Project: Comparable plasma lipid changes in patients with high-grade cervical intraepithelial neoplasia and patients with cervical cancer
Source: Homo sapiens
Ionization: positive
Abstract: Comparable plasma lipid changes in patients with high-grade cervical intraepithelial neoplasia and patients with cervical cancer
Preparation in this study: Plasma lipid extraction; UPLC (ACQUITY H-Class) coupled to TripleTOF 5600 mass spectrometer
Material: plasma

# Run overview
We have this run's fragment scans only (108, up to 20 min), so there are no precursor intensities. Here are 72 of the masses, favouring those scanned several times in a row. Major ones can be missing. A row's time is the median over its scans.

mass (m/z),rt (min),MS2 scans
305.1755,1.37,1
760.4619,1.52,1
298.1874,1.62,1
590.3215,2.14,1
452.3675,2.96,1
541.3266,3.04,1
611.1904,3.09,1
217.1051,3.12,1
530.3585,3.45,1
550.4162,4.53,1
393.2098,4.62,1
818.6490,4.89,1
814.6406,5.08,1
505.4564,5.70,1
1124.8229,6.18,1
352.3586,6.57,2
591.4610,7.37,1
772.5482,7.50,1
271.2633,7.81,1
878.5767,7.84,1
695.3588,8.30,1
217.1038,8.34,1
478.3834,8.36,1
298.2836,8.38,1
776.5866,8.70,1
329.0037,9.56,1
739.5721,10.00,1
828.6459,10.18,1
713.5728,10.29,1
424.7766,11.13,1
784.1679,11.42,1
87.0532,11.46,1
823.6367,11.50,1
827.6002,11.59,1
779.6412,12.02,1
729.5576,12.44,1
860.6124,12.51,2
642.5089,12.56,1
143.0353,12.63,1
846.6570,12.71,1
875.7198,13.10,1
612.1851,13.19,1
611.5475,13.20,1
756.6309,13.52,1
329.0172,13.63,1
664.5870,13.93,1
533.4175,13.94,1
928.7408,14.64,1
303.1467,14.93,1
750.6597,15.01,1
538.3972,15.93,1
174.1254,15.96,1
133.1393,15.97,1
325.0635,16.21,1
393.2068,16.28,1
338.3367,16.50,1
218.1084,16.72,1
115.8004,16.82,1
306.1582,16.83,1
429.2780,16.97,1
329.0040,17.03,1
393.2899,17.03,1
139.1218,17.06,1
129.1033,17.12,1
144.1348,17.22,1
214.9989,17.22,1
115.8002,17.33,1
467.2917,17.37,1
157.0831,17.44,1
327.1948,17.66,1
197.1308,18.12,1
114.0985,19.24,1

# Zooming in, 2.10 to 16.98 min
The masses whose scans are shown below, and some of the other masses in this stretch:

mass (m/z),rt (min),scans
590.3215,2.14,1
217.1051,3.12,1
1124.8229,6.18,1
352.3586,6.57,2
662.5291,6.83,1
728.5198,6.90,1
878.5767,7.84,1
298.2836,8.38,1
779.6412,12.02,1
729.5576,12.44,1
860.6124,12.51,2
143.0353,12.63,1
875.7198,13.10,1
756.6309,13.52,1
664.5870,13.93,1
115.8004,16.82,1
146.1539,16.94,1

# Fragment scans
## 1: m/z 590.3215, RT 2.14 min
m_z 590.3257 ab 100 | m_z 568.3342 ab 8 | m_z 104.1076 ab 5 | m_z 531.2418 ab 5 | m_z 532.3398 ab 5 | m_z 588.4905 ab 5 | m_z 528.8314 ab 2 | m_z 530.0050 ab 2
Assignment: Best ion formula, uncertain: C30H50NNaO7P+.

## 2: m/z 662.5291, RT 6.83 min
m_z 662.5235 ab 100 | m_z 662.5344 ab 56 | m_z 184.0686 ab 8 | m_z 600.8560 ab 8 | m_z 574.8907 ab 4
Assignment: Best ion formula, uncertain: C36H74N2O6P+. What was isolated is the M+1 isotope of that ion.

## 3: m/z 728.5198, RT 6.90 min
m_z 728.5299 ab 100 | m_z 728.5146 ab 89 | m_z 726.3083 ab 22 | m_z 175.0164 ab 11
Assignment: Best ion formula, uncertain: C40H75NO8P+. This scan alone may not settle the call.

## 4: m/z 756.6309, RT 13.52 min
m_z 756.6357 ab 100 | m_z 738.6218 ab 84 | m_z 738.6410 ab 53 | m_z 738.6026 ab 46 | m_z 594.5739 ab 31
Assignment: A weak lead: HexCer 38:1;O2, C44H85NO8, [M+H]+. This scan alone may not settle the call.
Peak assignments:
  m/z 756.6357 precursor
  m/z 738.6218 C44H84NO7+ loss of H2O

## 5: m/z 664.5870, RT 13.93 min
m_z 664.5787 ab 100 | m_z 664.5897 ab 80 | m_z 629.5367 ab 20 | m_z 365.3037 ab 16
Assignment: Best ion formula, uncertain: C41H78NO5+.

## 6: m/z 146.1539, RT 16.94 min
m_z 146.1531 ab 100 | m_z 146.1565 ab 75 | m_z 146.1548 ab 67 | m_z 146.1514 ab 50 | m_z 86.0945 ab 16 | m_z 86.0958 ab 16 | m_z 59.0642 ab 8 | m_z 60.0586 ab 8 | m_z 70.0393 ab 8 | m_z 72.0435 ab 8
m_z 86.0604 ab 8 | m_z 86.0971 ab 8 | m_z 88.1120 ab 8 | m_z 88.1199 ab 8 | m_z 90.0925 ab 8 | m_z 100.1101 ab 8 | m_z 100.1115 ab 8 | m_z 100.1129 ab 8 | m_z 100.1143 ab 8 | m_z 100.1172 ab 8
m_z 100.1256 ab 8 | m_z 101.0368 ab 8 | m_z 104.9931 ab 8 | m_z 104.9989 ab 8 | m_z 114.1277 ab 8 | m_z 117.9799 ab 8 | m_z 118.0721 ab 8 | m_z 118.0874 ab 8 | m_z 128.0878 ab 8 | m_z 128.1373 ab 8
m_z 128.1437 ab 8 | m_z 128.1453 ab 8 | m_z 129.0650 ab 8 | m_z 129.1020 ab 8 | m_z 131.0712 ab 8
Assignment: Best ion formula, uncertain: C8H20NO+.

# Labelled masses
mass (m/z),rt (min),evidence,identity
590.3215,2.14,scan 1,tentatively C30H50NNaO7P+
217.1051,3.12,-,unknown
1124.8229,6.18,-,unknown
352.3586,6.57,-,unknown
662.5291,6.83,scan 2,perhaps an isotope peak of C36H74N2O6P+
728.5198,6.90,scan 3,tentatively C40H75NO8P+
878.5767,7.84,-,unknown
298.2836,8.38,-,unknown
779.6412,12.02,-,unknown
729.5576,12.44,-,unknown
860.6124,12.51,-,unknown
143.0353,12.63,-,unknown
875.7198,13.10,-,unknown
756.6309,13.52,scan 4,"tentatively HexCer 38:1;O2, C44H85NO8 [M+H]+"
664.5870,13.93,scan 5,tentatively C41H78NO5+
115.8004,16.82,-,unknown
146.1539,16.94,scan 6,tentatively C8H20NO+